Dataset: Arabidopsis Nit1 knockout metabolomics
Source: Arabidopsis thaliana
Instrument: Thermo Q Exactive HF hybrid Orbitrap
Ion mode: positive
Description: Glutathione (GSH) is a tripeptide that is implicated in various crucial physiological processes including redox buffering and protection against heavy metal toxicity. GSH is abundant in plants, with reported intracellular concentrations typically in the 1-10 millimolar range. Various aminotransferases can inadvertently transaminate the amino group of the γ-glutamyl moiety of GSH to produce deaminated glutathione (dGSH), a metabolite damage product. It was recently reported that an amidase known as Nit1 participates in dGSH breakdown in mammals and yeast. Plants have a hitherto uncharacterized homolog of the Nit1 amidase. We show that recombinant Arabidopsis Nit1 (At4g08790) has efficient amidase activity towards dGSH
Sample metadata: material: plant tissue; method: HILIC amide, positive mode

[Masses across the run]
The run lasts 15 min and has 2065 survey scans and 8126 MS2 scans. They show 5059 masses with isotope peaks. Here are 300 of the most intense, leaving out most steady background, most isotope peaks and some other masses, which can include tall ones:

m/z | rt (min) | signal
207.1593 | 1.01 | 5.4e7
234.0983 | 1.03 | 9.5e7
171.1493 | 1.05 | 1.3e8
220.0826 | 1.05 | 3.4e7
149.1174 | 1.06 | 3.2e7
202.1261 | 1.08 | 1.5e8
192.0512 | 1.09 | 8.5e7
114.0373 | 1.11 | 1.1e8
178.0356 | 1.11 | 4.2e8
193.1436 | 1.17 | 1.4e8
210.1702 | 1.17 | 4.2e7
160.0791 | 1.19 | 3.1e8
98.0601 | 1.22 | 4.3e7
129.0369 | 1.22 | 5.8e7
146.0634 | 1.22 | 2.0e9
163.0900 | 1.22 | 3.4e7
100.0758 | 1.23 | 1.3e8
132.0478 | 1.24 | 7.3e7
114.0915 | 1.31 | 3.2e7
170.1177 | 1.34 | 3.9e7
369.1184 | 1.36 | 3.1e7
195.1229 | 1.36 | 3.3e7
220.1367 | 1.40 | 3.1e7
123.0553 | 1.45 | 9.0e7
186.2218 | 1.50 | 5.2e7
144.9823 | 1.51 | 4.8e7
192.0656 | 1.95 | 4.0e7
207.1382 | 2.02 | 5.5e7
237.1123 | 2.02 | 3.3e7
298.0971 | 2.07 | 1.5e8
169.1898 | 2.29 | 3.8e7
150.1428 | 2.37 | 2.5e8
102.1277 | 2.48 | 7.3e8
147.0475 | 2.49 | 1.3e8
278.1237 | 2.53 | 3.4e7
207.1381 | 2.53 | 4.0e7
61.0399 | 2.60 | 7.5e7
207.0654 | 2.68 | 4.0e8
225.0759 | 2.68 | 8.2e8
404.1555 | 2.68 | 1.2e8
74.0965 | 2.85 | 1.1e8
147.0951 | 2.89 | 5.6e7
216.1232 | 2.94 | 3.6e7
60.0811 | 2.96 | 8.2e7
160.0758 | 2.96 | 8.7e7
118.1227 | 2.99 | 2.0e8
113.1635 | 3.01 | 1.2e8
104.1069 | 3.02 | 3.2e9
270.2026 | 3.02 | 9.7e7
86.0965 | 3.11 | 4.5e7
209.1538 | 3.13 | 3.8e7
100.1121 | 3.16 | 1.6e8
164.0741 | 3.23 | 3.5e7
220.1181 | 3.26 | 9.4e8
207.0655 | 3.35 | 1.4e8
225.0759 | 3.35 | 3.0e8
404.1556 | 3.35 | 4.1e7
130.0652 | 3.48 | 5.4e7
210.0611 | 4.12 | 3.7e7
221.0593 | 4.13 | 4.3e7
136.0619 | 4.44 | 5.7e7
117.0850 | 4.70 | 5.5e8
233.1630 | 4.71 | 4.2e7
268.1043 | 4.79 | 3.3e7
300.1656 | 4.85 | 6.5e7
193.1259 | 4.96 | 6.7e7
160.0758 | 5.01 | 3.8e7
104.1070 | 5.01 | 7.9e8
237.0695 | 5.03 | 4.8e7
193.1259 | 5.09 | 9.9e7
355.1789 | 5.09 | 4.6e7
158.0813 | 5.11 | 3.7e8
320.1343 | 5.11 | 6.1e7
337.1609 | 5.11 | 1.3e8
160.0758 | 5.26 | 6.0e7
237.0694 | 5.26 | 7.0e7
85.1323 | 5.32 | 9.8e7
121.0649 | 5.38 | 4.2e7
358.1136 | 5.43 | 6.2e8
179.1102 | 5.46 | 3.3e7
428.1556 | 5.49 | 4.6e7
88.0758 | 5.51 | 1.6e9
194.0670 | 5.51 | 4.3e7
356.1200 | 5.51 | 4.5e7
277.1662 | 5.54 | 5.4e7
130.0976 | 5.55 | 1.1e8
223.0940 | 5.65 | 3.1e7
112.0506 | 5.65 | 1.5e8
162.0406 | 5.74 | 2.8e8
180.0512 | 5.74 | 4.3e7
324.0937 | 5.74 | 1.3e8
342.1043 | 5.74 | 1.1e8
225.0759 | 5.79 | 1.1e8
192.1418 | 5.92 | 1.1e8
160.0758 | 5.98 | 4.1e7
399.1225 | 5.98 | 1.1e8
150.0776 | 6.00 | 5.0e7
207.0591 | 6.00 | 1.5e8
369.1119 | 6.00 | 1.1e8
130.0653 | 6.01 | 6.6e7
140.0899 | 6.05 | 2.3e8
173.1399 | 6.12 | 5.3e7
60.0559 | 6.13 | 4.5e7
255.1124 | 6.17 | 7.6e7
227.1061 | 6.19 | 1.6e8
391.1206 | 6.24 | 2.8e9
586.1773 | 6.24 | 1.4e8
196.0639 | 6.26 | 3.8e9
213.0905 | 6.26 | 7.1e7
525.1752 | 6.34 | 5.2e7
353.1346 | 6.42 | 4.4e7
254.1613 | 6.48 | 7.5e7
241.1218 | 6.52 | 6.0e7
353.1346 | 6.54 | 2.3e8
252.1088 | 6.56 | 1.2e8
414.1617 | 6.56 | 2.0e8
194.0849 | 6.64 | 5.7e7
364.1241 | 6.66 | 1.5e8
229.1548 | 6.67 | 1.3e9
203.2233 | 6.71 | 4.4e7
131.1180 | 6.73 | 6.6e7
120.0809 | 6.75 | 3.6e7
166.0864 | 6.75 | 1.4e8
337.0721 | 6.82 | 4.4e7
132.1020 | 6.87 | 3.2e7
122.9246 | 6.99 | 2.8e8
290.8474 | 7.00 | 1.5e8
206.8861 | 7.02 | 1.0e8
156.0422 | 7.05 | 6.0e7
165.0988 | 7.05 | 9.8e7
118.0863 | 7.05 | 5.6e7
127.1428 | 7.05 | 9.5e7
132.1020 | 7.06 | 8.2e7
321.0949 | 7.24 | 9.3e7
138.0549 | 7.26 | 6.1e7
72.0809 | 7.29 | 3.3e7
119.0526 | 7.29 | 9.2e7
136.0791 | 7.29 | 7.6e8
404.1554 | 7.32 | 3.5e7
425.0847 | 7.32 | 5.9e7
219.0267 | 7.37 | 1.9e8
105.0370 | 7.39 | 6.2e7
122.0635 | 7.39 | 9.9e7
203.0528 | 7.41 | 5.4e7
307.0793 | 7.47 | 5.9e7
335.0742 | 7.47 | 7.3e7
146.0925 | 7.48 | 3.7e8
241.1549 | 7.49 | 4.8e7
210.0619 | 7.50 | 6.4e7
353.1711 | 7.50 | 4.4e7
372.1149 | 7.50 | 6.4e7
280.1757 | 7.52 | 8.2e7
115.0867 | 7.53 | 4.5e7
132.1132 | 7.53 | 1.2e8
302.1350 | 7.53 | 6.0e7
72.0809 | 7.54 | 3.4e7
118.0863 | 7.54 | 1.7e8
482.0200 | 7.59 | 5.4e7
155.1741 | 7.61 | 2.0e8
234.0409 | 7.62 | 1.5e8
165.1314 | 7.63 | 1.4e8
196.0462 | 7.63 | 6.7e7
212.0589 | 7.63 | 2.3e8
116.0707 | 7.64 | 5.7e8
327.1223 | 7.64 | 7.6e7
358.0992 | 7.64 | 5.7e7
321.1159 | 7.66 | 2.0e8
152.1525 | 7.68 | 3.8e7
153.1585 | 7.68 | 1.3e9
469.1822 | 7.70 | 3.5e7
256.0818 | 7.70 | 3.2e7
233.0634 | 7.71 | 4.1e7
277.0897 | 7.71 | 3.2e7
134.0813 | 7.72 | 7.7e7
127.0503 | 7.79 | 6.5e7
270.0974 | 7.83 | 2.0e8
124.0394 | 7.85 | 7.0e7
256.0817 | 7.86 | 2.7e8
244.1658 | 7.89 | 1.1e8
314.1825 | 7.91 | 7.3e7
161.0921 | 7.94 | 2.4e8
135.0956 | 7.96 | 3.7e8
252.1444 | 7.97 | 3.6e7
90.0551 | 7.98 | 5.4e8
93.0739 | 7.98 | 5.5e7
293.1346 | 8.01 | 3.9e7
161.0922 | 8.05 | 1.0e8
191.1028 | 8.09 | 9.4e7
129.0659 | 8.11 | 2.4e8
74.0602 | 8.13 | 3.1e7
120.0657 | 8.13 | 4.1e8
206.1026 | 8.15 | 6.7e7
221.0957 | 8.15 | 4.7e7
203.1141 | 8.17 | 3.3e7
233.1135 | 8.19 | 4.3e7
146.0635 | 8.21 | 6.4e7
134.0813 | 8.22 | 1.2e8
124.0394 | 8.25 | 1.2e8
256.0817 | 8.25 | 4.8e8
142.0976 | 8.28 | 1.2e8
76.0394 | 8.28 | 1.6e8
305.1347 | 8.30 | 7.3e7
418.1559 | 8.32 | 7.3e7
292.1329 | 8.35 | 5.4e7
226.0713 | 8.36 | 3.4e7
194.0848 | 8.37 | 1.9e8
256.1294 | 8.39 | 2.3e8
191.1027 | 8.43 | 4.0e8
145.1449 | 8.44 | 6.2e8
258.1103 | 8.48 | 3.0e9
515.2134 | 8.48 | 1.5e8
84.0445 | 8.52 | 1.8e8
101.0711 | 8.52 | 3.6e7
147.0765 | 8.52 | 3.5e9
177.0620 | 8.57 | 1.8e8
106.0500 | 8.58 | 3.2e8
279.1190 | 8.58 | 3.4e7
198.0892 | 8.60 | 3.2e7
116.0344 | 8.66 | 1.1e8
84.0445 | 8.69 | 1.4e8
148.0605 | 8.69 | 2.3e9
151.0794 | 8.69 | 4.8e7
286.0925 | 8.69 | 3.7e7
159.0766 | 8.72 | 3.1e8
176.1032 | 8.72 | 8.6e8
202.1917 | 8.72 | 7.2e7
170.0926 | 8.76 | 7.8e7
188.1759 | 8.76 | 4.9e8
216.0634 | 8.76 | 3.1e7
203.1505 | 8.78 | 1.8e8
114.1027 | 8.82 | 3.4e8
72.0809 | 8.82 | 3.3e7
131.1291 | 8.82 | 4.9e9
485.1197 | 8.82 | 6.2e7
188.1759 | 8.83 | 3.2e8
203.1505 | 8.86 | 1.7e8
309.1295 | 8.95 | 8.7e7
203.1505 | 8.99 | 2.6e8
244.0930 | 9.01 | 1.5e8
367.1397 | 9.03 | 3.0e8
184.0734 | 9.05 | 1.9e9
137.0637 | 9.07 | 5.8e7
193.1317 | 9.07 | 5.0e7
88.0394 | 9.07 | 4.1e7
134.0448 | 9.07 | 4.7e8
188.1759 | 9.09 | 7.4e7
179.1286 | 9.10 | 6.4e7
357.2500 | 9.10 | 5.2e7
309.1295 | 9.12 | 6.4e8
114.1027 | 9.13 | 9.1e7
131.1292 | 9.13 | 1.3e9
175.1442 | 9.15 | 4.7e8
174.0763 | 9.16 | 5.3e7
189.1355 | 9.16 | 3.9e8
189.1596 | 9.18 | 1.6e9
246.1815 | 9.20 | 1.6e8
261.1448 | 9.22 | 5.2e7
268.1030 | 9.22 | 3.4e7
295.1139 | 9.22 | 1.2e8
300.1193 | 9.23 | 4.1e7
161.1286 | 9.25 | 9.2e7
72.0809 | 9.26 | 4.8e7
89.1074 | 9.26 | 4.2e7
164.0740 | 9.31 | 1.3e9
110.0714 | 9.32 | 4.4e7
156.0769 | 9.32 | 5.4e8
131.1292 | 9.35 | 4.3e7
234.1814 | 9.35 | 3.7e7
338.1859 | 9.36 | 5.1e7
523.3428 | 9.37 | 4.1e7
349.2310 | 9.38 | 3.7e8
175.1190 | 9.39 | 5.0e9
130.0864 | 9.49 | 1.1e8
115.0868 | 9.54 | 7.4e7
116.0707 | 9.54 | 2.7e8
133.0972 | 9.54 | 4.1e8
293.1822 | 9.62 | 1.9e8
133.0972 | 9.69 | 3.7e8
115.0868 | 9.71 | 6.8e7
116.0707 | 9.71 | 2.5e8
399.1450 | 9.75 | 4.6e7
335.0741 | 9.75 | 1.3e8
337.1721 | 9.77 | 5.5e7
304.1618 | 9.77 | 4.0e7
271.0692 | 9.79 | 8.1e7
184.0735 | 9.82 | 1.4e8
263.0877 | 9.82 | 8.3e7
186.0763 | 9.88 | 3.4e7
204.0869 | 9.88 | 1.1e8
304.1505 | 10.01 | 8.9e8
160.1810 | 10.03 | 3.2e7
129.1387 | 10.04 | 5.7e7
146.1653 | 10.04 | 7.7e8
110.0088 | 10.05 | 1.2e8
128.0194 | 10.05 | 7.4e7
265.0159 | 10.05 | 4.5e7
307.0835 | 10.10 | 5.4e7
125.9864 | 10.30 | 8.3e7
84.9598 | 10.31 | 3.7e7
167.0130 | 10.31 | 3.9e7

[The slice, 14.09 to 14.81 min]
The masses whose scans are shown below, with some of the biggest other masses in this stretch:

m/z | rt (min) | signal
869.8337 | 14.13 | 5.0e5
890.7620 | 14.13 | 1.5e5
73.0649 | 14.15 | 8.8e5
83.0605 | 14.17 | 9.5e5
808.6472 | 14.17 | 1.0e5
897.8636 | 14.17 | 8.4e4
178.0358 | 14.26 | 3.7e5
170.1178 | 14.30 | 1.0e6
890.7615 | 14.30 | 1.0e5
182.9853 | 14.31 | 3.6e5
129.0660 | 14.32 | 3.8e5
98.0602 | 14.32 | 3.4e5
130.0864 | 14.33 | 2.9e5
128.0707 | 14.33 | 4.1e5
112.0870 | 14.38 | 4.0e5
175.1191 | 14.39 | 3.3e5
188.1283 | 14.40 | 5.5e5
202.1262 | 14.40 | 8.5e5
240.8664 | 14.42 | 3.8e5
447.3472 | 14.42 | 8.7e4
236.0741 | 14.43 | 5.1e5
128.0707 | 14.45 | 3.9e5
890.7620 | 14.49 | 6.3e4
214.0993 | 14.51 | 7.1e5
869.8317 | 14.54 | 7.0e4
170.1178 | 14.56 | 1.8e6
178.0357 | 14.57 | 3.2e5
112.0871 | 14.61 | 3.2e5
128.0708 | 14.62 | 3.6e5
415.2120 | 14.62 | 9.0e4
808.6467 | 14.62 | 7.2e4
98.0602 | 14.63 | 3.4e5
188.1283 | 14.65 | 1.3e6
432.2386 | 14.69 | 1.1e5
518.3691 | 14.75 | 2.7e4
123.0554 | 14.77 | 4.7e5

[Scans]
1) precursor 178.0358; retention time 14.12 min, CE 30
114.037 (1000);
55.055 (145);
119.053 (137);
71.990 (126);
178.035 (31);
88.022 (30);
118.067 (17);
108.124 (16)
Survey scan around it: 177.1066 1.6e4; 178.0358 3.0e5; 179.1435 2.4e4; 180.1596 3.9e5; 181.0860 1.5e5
Level 2: sulforaphane | C6H11NOS2 | [M+H]+ | CS(=O)CCCCN=C=S. (Organosulfur compounds > Sulfoxides).
Peaks: 178.035: C6H12NOS2+ (precursor); 119.053: C5H11OS+ (piece *CCCCS(C)=O); 114.037: C5H8NS+ (piece *CCCCN=C=S); 71.990: C2H2NS+; 55.055: C4H7+

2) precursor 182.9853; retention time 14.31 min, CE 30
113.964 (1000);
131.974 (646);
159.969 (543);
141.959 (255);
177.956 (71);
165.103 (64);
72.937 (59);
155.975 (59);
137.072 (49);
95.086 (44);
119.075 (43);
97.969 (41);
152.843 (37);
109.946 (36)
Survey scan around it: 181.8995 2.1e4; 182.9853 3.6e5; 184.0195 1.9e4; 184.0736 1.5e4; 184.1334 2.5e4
Likely inorganic or metal-containing ion.

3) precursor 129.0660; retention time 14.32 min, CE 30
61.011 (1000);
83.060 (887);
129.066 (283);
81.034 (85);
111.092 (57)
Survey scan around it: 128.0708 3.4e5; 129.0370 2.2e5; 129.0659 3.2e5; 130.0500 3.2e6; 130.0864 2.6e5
Ion formula probably C5H9N2O2+. The spectrum may be mixed.

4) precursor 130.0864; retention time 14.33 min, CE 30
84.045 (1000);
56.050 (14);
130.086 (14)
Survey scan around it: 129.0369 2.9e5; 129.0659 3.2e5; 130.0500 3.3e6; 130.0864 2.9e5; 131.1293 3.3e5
Tentatively Pipecolic acid, O=C(O)C1CCCCN1 (C6H11NO2, [M+H]+). Likely class: Carboxylic acids and derivatives. The spectrum may be mixed.
Peaks: 130.086: C6H12NO2+ (precursor); 84.045: C4H6NO+ (loss of C2H6O)
Ranked candidates for C6H11NO2 [M+H]+: Pipecolic acid, O=C(O)C1CCCCN1: 0.65; something else: 0.35

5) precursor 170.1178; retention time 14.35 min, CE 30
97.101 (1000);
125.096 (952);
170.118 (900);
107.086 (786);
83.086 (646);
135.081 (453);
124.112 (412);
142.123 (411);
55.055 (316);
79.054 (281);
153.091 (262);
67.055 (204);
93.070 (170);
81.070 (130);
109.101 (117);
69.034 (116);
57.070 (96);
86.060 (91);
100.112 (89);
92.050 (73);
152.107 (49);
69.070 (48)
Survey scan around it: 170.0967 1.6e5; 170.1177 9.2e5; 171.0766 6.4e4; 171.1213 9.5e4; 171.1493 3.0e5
Composition C9H16NO2+; not identified further.
Peaks: 170.118: C9H16NO2+ (precursor); 153.091: C9H13O2+ (loss of NH3); 152.107: C9H14NO+ (loss of H2O); 142.123: C8H16NO+ (loss of CO); 135.081: C9H11O+ (loss of H2O + NH3); 125.096: C8H13O+ (loss of CH3NO); 124.112: C8H14N+ (loss of CH2O2); 109.101: C8H13+ (loss of CH3NO2); 107.086: C8H11+ (loss of CH5NO2); 100.112: C6H14N+ (loss of C3H2O2); 97.101: C7H13+ (loss of C2H3NO2); 93.070: C7H9+ (loss of C2H7NO2); 92.050: C6H6N+; 86.060: C4H8NO+ (loss of C5H8O); 83.086: C6H11+ (loss of C3H5NO2); 81.070: C6H9+ (loss of C3H7NO2); 79.054: C6H7+ (loss of C3H9NO2); 69.070: C5H9+; 69.034: C4H5O+; 67.055: C5H7+; 57.070: C4H9+; 55.055: C4H7+

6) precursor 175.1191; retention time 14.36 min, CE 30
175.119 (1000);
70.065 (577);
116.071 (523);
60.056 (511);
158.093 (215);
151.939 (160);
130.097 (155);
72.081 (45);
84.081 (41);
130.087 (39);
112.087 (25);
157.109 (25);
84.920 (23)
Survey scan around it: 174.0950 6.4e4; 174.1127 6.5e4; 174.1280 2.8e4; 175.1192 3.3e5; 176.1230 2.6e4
[M+H]+, C6H14N4O2, N(CCCC(N)C(=O)O)=C(N)N, Arginine [level 2]. (Organic acids and derivatives > Carboxylic acids and derivatives).
Peaks: 175.119: C6H15N4O2+ (precursor); 158.093: C6H12N3O2+ (loss of NH3); 157.109: C6H13N4O+ (loss of H2O); 130.097: C5H12N3O+ (loss of CH3NO); 116.071: C5H10NO2+ (piece *CCCC(N)C(=O)O); 112.087: C5H10N3+ (loss of CH5NO2); 72.081: C4H10N+; 70.065: C4H8N+

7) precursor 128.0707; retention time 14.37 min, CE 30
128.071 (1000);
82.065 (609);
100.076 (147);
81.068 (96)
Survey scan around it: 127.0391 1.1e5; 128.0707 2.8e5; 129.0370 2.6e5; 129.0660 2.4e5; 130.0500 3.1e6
Composition C6H10NO2+; not identified further. Likely class: Carboxylic acids and derivatives.
Peaks: 128.071: C6H10NO2+ (precursor); 100.076: C5H10NO+ (loss of CO); 82.065: C5H8N+ (loss of CH2O2)
Ranked candidates: 1-azabicyclo[3.1.0]hexan-2-yl formate, O=COC1CCC2CN21 as [M+H]+: 0.06; 3-ethenylmorpholin-2-one, C=CC1NCCOC1=O as [M+H]+: 0.04; O=C(O)C1CC(O)CCN1 as [M+H-H2O]+: 0.03; something else: 0.87

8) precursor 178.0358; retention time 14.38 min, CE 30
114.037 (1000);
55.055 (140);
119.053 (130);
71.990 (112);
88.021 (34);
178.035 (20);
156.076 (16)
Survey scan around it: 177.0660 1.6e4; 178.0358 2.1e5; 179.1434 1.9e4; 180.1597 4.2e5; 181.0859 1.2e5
[M+H]+ of C6H11NOS2: sulforaphane, C[S+]([O-])CCCCN=C=S, or an isomer much like it. Likely class: Sulfoxides.
Peaks: 178.035: C6H12NOS2+ (precursor); 119.053: C5H11OS+ (loss of CHNS); 114.037: C5H8NS+ (loss of CH4OS); 71.990: C2H2NS+; 55.055: C4H7+
Ranked candidates for C6H11NOS2 [M+H]+: sulforaphane, C[S+]([O-])CCCCN=C=S: 0.47; something else: 0.53

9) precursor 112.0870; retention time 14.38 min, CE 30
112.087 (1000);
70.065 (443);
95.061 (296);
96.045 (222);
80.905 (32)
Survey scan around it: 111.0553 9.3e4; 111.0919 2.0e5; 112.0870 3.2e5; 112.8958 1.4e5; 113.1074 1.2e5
Composition C5H10N3+; not identified further.
Peaks: 112.087: C5H10N3+ (precursor); 95.061: C5H7N2+ (loss of NH3); 70.065: C4H8N+ (loss of CH2N2)
Ranked candidates for C5H9N3 [M+H]+: 2,5-dihydropyrrole-1-carboximidamide, N=C(N)N1CC=CC1: 0.14; 6-methyl-4,5-dihydropyrimidin-2-amine, CC1=NC(N)=NCC1: 0.12; Histamine, NCCc1c[nH]cn1: 0.09; 5-imino-3,4-dihydro-2H-pyridin-6-amine, N=C1CCCN=C1N: 0.04; something else: 0.61

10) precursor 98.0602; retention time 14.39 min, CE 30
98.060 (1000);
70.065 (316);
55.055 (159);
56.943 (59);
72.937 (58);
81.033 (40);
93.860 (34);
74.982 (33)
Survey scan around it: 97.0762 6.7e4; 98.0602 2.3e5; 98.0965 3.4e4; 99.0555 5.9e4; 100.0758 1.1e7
Composition C5H8NO+; not identified further. Possibly formed in the source.
Peaks: 98.060: C5H8NO+ (precursor); 81.033: C5H5O+ (loss of NH3); 70.065: C4H8N+ (loss of CO); 55.055: C4H7+ (loss of HNCO)

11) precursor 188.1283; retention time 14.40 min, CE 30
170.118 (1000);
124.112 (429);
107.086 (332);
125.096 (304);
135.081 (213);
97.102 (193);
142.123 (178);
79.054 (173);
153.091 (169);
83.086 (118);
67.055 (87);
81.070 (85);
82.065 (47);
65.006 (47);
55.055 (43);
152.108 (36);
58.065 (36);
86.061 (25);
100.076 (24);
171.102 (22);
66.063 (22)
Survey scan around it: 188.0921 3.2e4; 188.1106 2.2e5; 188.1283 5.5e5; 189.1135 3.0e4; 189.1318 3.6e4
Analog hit: Azelaic acid | O=C(O)CCCCCCCC(=O)O | [M+H]+ | delta -0.9840 | +HN -O. Likely C9H17NO3, observed as [M+H]+. Treat the relationship as a lead only.
Peaks: 171.102: C9H15O3+ (loss of NH3); 170.118: C9H16NO2+ (loss of H2O); 153.091: C9H13O2+ (loss of H2O + NH3); 142.123: C8H16NO+ (loss of CH2O2); 135.081: C9H11O+ (loss of 2 H2O + NH3); 125.096: C8H13O+ (loss of CH5NO2); 124.112: C8H14N+ (loss of CH2O2 + H2O); 107.086: C8H11+; 97.102: C7H13+ (loss of C2H5NO3); 83.086: C6H11+; 82.065: C5H8N+; 81.070: C6H9+; 79.054: C6H7+; 67.055: C5H7+; 55.055: C4H7+

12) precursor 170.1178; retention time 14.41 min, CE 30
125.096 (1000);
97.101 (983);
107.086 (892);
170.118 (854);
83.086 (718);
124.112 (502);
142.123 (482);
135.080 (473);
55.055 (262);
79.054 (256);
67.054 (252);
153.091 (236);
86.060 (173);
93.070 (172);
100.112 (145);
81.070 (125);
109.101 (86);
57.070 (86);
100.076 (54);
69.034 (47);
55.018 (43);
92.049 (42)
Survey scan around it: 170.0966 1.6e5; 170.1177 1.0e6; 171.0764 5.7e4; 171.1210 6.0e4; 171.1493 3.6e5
Composition C9H16NO2+; not identified further.
Peaks: 170.118: C9H16NO2+ (precursor); 153.091: C9H13O2+ (loss of NH3); 142.123: C8H16NO+ (loss of CO); 135.080: C9H11O+ (loss of H2O + NH3); 125.096: C8H13O+ (loss of CH3NO); 124.112: C8H14N+ (loss of CH2O2); 109.101: C8H13+ (loss of CH3NO2); 107.086: C8H11+ (loss of CH5NO2); 100.112: C6H14N+ (loss of C3H2O2); 100.076: C5H10NO+ (loss of C4H6O); 97.101: C7H13+ (loss of C2H3NO2); 93.070: C7H9+ (loss of C2H7NO2); 92.049: C6H6N+; 86.060: C4H8NO+ (loss of C5H8O); 83.086: C6H11+ (loss of C3H5NO2); 81.070: C6H9+ (loss of C3H7NO2); 79.054: C6H7+ (loss of C3H9NO2); 69.034: C4H5O+; 67.054: C5H7+; 57.070: C4H9+; 55.055: C4H7+; 55.018: C3H3O+

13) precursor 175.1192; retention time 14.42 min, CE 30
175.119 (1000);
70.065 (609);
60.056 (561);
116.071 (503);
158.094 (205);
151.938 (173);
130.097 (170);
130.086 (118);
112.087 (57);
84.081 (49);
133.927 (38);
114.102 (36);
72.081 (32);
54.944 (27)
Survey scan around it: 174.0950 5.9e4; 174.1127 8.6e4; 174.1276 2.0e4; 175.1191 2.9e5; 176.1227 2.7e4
Putatively Arginine (C6H14N4O2, [M+H]+): NC(N)=NCCCC(N)C(=O)O.
Peaks: 175.119: C6H15N4O2+ (precursor); 130.097: C5H12N3O+ (loss of CH3NO); 116.071: C5H10NO2+ (piece *CCCC(N)C(=O)O); 114.102: C5H12N3+ (loss of CH3NO2); 112.087: C5H10N3+ (loss of CH5NO2); 72.081: C4H10N+; 70.065: C4H8N+

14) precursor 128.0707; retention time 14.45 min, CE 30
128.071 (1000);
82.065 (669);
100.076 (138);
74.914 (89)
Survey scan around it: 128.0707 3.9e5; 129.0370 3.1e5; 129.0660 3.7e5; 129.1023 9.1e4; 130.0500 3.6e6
Composition C6H10NO2+; not identified further.
Peaks: 128.071: C6H10NO2+ (precursor); 100.076: C5H10NO+ (loss of CO); 82.065: C5H8N+ (loss of CH2O2)

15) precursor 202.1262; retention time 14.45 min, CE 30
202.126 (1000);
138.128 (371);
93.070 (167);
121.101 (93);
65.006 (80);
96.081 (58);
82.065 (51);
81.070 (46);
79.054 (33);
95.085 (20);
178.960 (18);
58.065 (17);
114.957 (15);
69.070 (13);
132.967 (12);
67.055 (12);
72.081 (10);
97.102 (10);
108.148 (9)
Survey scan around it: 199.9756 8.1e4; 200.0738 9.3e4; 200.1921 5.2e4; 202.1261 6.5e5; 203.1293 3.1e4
Tentative: 9-methanesulfinylnonanenitrile (C10H19NOS, [M+H]+), CS(=O)CCCCCCCCC#N, or a close isomer. (Sulfoxides).
Peaks: 202.126: C10H20NOS+ (precursor); 138.128: C9H16N+ (loss of CH4OS); 121.101: C9H13+; 96.081: C6H10N+; 95.085: C7H11+; 93.070: C7H9+; 82.065: C5H8N+; 81.070: C6H9+; 79.054: C6H7+

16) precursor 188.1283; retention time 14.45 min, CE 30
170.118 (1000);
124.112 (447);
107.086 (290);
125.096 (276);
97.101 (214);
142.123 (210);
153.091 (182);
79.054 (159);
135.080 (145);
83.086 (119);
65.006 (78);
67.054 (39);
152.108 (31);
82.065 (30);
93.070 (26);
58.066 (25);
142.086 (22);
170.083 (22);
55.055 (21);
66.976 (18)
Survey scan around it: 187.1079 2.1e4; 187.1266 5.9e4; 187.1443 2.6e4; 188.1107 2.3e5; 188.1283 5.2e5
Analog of Azelaic acid (O=C(O)CCCCCCCC(=O)O); mass difference -0.9840, +HN -O. Formula C9H17NO3, [M+H]+. The link is tentative.
Peaks: 170.118: C9H16NO2+ (loss of H2O); 153.091: C9H13O2+ (loss of H2O + NH3); 152.108: C9H14NO+ (loss of 2 H2O); 142.123: C8H16NO+ (loss of CH2O2); 135.080: C9H11O+ (loss of 2 H2O + NH3); 125.096: C8H13O+ (loss of CH5NO2); 124.112: C8H14N+ (loss of CH2O2 + H2O); 107.086: C8H11+; 97.101: C7H13+ (loss of C2H5NO3); 93.070: C7H9+; 83.086: C6H11+; 82.065: C5H8N+; 79.054: C6H7+; 67.054: C5H7+; 55.055: C4H7+

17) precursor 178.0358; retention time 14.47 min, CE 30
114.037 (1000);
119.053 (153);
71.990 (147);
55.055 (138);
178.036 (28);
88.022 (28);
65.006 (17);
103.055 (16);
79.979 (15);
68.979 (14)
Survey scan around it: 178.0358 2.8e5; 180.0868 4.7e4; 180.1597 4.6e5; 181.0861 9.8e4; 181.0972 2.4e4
[M+H]+ of C6H11NOS2: sulforaphane, C[S+]([O-])CCCCN=C=S, or an isomer much like it. Likely class: Sulfoxides.
Peaks: 178.036: C6H12NOS2+ (precursor); 119.053: C5H11OS+ (loss of CHNS); 114.037: C5H8NS+ (loss of CH4OS); 71.990: C2H2NS+; 55.055: C4H7+
Ranked candidates for C6H11NOS2 [M+H]+: sulforaphane, C[S+]([O-])CCCCN=C=S: 0.47; something else: 0.53

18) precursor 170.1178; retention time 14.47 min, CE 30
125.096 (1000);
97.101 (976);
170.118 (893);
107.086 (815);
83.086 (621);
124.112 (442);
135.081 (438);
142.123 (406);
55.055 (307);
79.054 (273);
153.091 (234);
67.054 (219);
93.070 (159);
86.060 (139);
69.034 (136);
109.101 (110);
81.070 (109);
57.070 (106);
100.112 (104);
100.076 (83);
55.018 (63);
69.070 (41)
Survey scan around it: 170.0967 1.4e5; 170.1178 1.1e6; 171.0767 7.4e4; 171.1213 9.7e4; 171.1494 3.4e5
Composition C9H16NO2+; not identified further.
Peaks: 170.118: C9H16NO2+ (precursor); 153.091: C9H13O2+ (loss of NH3); 142.123: C8H16NO+ (loss of CO); 135.081: C9H11O+ (loss of H2O + NH3); 125.096: C8H13O+ (loss of CH3NO); 124.112: C8H14N+ (loss of CH2O2); 109.101: C8H13+ (loss of CH3NO2); 107.086: C8H11+ (loss of CH5NO2); 100.112: C6H14N+ (loss of C3H2O2); 100.076: C5H10NO+ (loss of C4H6O); 97.101: C7H13+ (loss of C2H3NO2); 93.070: C7H9+ (loss of C2H7NO2); 86.060: C4H8NO+ (loss of C5H8O); 83.086: C6H11+ (loss of C3H5NO2); 81.070: C6H9+ (loss of C3H7NO2); 79.054: C6H7+ (loss of C3H9NO2); 69.070: C5H9+; 69.034: C4H5O+; 67.054: C5H7+; 57.070: C4H9+; 55.055: C4H7+; 55.018: C3H3O+

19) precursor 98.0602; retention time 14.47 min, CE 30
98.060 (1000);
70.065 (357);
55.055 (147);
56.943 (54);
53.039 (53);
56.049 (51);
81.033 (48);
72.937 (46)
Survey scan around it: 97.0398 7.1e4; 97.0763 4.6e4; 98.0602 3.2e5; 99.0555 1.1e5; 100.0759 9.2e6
Composition C5H8NO+; not identified further. Possibly formed in the source.
Peaks: 98.060: C5H8NO+ (precursor); 81.033: C5H5O+ (loss of NH3); 70.065: C4H8N+ (loss of CO); 56.049: C3H6N+ (loss of C2H2O); 55.055: C4H7+ (loss of HNCO); 53.039: C4H5+ (loss of CH3NO)

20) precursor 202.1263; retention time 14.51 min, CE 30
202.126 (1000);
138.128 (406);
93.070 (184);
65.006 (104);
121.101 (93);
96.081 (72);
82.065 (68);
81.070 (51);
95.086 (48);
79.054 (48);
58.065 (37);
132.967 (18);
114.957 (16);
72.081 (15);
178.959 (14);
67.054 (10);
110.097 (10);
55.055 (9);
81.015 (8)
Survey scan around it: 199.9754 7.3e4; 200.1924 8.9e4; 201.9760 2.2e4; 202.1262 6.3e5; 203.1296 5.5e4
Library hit: 9-methanesulfinylnonanenitrile; C10H19NOS; [M+H]+; CS(=O)CCCCCCCCC#N.
Peaks: 202.126: C10H20NOS+ (precursor); 138.128: C9H16N+ (piece *CCCCCCCCC#N); 121.101: C9H13+; 96.081: C6H10N+ (piece *CCCCCC#N); 95.086: C7H11+; 93.070: C7H9+; 82.065: C5H8N+ (piece *CCCCC#N); 81.070: C6H9+; 79.054: C6H7+

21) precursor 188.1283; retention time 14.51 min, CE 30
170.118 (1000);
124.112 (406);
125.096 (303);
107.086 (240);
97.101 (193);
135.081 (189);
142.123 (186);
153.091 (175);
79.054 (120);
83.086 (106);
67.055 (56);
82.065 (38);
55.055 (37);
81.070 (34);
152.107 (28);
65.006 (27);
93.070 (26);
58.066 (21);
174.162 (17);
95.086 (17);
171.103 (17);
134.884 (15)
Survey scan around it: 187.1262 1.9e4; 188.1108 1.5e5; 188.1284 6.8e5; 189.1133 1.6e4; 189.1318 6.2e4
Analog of Azelaic acid (O=C(O)CCCCCCCC(=O)O); mass difference -0.9840, +HN -O. That gives C9H17NO3 ([M+H]+). The formula is firmer than the structure.
Peaks: 171.103: C9H15O3+ (loss of NH3); 170.118: C9H16NO2+ (loss of H2O); 153.091: C9H13O2+ (loss of H2O + NH3); 152.107: C9H14NO+ (loss of 2 H2O); 142.123: C8H16NO+ (loss of CH2O2); 135.081: C9H11O+ (loss of 2 H2O + NH3); 125.096: C8H13O+ (loss of CH5NO2); 124.112: C8H14N+ (loss of CH2O2 + H2O); 107.086: C8H11+; 97.101: C7H13+ (loss of C2H5NO3); 93.070: C7H9+; 83.086: C6H11+; 82.065: C5H8N+; 81.070: C6H9+; 79.054: C6H7+; 67.055: C5H7+; 55.055: C4H7+

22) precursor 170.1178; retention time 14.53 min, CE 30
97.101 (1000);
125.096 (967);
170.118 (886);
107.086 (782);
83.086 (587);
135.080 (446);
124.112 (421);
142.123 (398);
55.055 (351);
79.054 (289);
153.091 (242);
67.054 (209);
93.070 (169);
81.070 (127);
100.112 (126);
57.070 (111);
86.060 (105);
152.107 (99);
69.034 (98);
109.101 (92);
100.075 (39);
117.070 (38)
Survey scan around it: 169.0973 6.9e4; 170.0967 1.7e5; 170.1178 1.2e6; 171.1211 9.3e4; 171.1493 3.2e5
Composition C9H16NO2+; not identified further.
Peaks: 170.118: C9H16NO2+ (precursor); 153.091: C9H13O2+ (loss of NH3); 152.107: C9H14NO+ (loss of H2O); 142.123: C8H16NO+ (loss of CO); 135.080: C9H11O+ (loss of H2O + NH3); 125.096: C8H13O+ (loss of CH3NO); 124.112: C8H14N+ (loss of CH2O2); 109.101: C8H13+ (loss of CH3NO2); 107.086: C8H11+ (loss of CH5NO2); 100.112: C6H14N+ (loss of C3H2O2); 97.101: C7H13+ (loss of C2H3NO2); 93.070: C7H9+ (loss of C2H7NO2); 86.060: C4H8NO+ (loss of C5H8O); 83.086: C6H11+ (loss of C3H5NO2); 81.070: C6H9+ (loss of C3H7NO2); 79.054: C6H7+ (loss of C3H9NO2); 69.034: C4H5O+; 67.054: C5H7+; 57.070: C4H9+; 55.055: C4H7+

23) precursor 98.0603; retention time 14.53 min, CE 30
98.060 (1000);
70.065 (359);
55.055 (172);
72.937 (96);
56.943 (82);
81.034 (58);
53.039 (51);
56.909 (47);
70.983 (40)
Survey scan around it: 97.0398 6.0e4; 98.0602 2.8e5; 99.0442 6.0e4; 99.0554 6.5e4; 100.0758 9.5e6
Composition C5H8NO+; not identified further. Possibly formed in the source.
Peaks: 98.060: C5H8NO+ (precursor); 81.034: C5H5O+ (loss of NH3); 70.065: C4H8N+ (loss of CO); 55.055: C4H7+ (loss of HNCO); 53.039: C4H5+ (loss of CH3NO)

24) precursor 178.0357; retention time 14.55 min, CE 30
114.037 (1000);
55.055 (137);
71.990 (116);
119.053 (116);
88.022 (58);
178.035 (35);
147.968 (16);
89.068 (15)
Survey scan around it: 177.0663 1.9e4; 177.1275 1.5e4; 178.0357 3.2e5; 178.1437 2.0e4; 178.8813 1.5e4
[M+H]+ of C6H11NOS2: sulforaphane, C[S+]([O-])CCCCN=C=S, or an isomer much like it. Likely class: Sulfoxides.
Peaks: 178.035: C6H12NOS2+ (precursor); 119.053: C5H11OS+ (loss of CHNS); 114.037: C5H8NS+ (loss of CH4OS); 88.022: C3H6NS+ (loss of C3H6OS); 71.990: C2H2NS+; 55.055: C4H7+
Ranked candidates for C6H11NOS2 [M+H]+: sulforaphane, C[S+]([O-])CCCCN=C=S: 0.47; something else: 0.53

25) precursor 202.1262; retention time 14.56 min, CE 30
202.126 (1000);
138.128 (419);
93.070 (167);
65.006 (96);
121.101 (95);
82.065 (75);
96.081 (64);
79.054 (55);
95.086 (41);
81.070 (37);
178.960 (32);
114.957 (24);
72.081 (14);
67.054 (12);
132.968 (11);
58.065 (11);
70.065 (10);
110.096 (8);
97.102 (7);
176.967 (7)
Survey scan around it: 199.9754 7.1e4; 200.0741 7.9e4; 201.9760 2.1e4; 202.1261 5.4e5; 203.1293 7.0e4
Neutral formula C10H19NOS ([M+H]+); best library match 9-methanesulfinylnonanenitrile, SMILES CS(=O)CCCCCCCCC#N. Class: Organosulfur compounds / Sulfoxides.
Peaks: 202.126: C10H20NOS+ (precursor); 138.128: C9H16N+ (piece *CCCCCCCCC#N); 121.101: C9H13+; 96.081: C6H10N+ (piece *CCCCCC#N); 95.086: C7H11+; 93.070: C7H9+; 82.065: C5H8N+ (piece *CCCCC#N); 81.070: C6H9+; 79.054: C6H7+

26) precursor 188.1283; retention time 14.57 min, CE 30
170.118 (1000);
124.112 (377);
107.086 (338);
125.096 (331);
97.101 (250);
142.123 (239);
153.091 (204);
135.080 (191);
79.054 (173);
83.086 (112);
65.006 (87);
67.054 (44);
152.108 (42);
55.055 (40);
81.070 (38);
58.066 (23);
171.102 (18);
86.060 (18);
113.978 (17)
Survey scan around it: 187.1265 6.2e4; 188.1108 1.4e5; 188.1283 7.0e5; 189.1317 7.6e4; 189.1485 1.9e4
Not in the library, but it fragments like Azelaic acid (O=C(O)CCCCCCCC(=O)O) offset by -0.9840 = +HN -O. So [M+H]+ of C9H17NO3. The link is tentative.
Peaks: 171.102: C9H15O3+ (loss of NH3); 170.118: C9H16NO2+ (loss of H2O); 153.091: C9H13O2+ (loss of H2O + NH3); 152.108: C9H14NO+ (loss of 2 H2O); 142.123: C8H16NO+ (loss of CH2O2); 135.080: C9H11O+ (loss of 2 H2O + NH3); 125.096: C8H13O+ (loss of CH5NO2); 124.112: C8H14N+ (loss of CH2O2 + H2O); 107.086: C8H11+; 97.101: C7H13+ (loss of C2H5NO3); 83.086: C6H11+; 81.070: C6H9+; 79.054: C6H7+; 67.054: C5H7+; 55.055: C4H7+

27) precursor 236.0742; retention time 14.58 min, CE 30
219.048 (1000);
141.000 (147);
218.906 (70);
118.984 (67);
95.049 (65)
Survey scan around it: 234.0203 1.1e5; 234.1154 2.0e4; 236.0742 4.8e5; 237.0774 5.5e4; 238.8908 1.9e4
C12H10O2S, seen as [M+NH4]+; assigned to Diphenylsulfone, O=S(=O)(c1ccccc1)c1ccccc1. Likely class: Benzene and substituted derivatives.
Peaks: 219.048: C12H11O2S+ (loss of NH3); 141.000: C6H5O2S+ (piece *S(=O)(=O)c1ccccc1); 95.049: C6H7O+
Ranked candidates for C12H10O2S [M+NH4]+: Diphenylsulfone, O=S(=O)(c1ccccc1)c1ccccc1: 0.95; something else: 0.05

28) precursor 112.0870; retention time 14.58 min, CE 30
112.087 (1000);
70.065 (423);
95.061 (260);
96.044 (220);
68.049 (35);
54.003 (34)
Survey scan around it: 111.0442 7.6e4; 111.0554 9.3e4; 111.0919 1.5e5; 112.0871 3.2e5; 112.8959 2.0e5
Composition C5H10N3+; not identified further.
Peaks: 112.087: C5H10N3+ (precursor); 95.061: C5H7N2+ (loss of NH3); 70.065: C4H8N+ (loss of CH2N2); 68.049: C4H6N+ (loss of CH4N2)
Ranked candidates for C5H9N3 [M+H]+: 2,5-dihydropyrrole-1-carboximidamide, N=C(N)N1CC=CC1: 0.14; 6-methyl-4,5-dihydropyrimidin-2-amine, CC1=NC(N)=NCC1: 0.12; Histamine, NCCc1c[nH]cn1: 0.09; 5-imino-3,4-dihydro-2H-pyridin-6-amine, N=C1CCCN=C1N: 0.04; something else: 0.61

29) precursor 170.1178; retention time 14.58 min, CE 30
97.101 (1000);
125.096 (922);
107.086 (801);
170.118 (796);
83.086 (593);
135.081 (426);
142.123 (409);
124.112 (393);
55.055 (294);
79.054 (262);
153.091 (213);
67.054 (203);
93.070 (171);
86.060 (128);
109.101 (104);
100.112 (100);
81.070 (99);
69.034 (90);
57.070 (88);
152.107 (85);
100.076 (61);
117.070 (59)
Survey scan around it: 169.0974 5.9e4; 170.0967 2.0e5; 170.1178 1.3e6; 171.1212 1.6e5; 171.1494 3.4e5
Composition C9H16NO2+; not identified further.
Peaks: 170.118: C9H16NO2+ (precursor); 153.091: C9H13O2+ (loss of NH3); 152.107: C9H14NO+ (loss of H2O); 142.123: C8H16NO+ (loss of CO); 135.081: C9H11O+ (loss of H2O + NH3); 125.096: C8H13O+ (loss of CH3NO); 124.112: C8H14N+ (loss of CH2O2); 117.070: C9H9+ (loss of 2 H2O + NH3); 109.101: C8H13+ (loss of CH3NO2); 107.086: C8H11+ (loss of CH5NO2); 100.112: C6H14N+ (loss of C3H2O2); 100.076: C5H10NO+ (loss of C4H6O); 97.101: C7H13+ (loss of C2H3NO2); 93.070: C7H9+ (loss of C2H7NO2); 86.060: C4H8NO+ (loss of C5H8O); 83.086: C6H11+ (loss of C3H5NO2); 81.070: C6H9+ (loss of C3H7NO2); 79.054: C6H7+ (loss of C3H9NO2); 69.034: C4H5O+; 67.054: C5H7+; 57.070: C4H9+; 55.055: C4H7+

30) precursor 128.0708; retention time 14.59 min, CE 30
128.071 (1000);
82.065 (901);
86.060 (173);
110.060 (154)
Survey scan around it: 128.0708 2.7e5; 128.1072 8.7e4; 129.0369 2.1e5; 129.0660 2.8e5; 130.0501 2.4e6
Composition C6H10NO2+; not identified further.
Peaks: 128.071: C6H10NO2+ (precursor); 110.060: C6H8NO+ (loss of H2O); 86.060: C4H8NO+ (loss of C2H2O); 82.065: C5H8N+ (loss of CH2O2)

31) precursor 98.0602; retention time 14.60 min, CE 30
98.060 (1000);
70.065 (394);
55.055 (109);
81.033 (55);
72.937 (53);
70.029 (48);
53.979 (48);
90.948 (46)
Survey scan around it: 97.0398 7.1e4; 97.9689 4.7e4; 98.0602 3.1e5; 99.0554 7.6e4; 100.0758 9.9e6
Composition C5H8NO+; not identified further. Possibly formed in the source.
Peaks: 98.060: C5H8NO+ (precursor); 81.033: C5H5O+ (loss of NH3); 70.065: C4H8N+ (loss of CO); 70.029: C3H4NO+ (loss of C2H4); 55.055: C4H7+ (loss of HNCO)

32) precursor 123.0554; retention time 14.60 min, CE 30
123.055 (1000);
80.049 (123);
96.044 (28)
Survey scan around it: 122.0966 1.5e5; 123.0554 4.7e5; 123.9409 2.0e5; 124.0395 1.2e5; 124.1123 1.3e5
C6H6N2O, seen as [M+H]+; assigned to Nicotinamide, NC(=O)c1cccnc1.
Peaks: 123.055: C6H7N2O+ (precursor); 96.044: C5H6NO+ (loss of HCN); 80.049: C5H6N+ (loss of HNCO)
Ranked candidates for C6H6N2O [M+H]+: Nicotinamide, NC(=O)c1cccnc1: 0.91; something else: 0.09

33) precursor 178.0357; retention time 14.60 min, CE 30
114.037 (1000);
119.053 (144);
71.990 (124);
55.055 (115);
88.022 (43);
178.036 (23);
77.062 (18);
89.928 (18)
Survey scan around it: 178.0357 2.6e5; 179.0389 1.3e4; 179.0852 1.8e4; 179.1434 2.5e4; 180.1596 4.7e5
[M+H]+ of C6H11NOS2: sulforaphane, C[S+]([O-])CCCCN=C=S, or an isomer much like it. Likely class: Sulfoxides.
Peaks: 178.036: C6H12NOS2+ (precursor); 119.053: C5H11OS+ (loss of CHNS); 114.037: C5H8NS+ (loss of CH4OS); 88.022: C3H6NS+ (loss of C3H6OS); 71.990: C2H2NS+; 55.055: C4H7+
Ranked candidates for C6H11NOS2 [M+H]+: sulforaphane, C[S+]([O-])CCCCN=C=S: 0.47; something else: 0.53

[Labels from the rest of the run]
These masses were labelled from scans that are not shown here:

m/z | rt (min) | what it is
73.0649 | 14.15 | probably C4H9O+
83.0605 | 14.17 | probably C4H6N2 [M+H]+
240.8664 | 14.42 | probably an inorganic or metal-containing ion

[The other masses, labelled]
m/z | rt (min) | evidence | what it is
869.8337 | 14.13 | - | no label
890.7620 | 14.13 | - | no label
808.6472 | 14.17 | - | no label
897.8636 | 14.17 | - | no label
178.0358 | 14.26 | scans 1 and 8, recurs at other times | putatively sulforaphane, C6H11NOS2 [M+H]+ (perhaps background, or a peak's tail)
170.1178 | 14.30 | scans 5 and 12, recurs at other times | C9H16NO2+ (perhaps background, or a peak's tail)
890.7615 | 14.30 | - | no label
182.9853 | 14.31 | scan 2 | probably an inorganic or metal-containing ion
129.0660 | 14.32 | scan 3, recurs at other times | tentatively C5H9N2O2+ (the spectrum may be mixed) (perhaps background, or a peak's tail)
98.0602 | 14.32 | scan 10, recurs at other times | C5H8NO+ (perhaps background, or a peak's tail)
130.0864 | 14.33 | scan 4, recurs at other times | tentatively Pipecolic acid, C6H11NO2 [M+H]+ (the spectrum may be mixed) (perhaps background, or a peak's tail)
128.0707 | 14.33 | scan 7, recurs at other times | C6H10NO2+ (perhaps background, or a peak's tail)
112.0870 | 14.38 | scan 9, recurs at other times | C5H10N3+ (perhaps background, or a peak's tail)
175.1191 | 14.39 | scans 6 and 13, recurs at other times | putatively Arginine, C6H14N4O2 [M+H]+ (perhaps background, or a peak's tail)
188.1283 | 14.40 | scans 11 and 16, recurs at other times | probably C9H17NO3 [M+H]+ (perhaps background, or a peak's tail)
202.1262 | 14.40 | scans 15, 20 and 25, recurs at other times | putatively 9-methanesulfinylnonanenitrile, C10H19NOS [M+H]+ (perhaps background, or a peak's tail)
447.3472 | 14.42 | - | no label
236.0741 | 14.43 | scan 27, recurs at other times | Diphenylsulfone, C12H10O2S [M+NH4]+, usually a lab contaminant (perhaps background, or a peak's tail)
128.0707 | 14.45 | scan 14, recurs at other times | C6H10NO2+ (perhaps background, or a peak's tail)
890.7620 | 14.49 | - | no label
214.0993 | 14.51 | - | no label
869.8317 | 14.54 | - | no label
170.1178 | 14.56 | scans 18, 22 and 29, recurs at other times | C9H16NO2+ (perhaps background, or a peak's tail)
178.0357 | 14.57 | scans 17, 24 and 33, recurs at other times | sulforaphane or an isomer, C6H11NOS2 [M+H]+ (perhaps background, or a peak's tail)
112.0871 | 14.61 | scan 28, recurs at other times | C5H10N3+ (perhaps background, or a peak's tail)
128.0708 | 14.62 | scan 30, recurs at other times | C6H10NO2+ (perhaps background, or a peak's tail)
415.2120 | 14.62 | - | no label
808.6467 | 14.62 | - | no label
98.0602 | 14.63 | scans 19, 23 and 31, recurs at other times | C5H8NO+ (perhaps background, or a peak's tail)
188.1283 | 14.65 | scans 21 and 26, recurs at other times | probably C9H17NO3 [M+H]+ (perhaps background, or a peak's tail)
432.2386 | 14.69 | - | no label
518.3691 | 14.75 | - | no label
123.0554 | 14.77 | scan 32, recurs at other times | Nicotinamide, C6H6N2O [M+H]+ (perhaps background, or a peak's tail)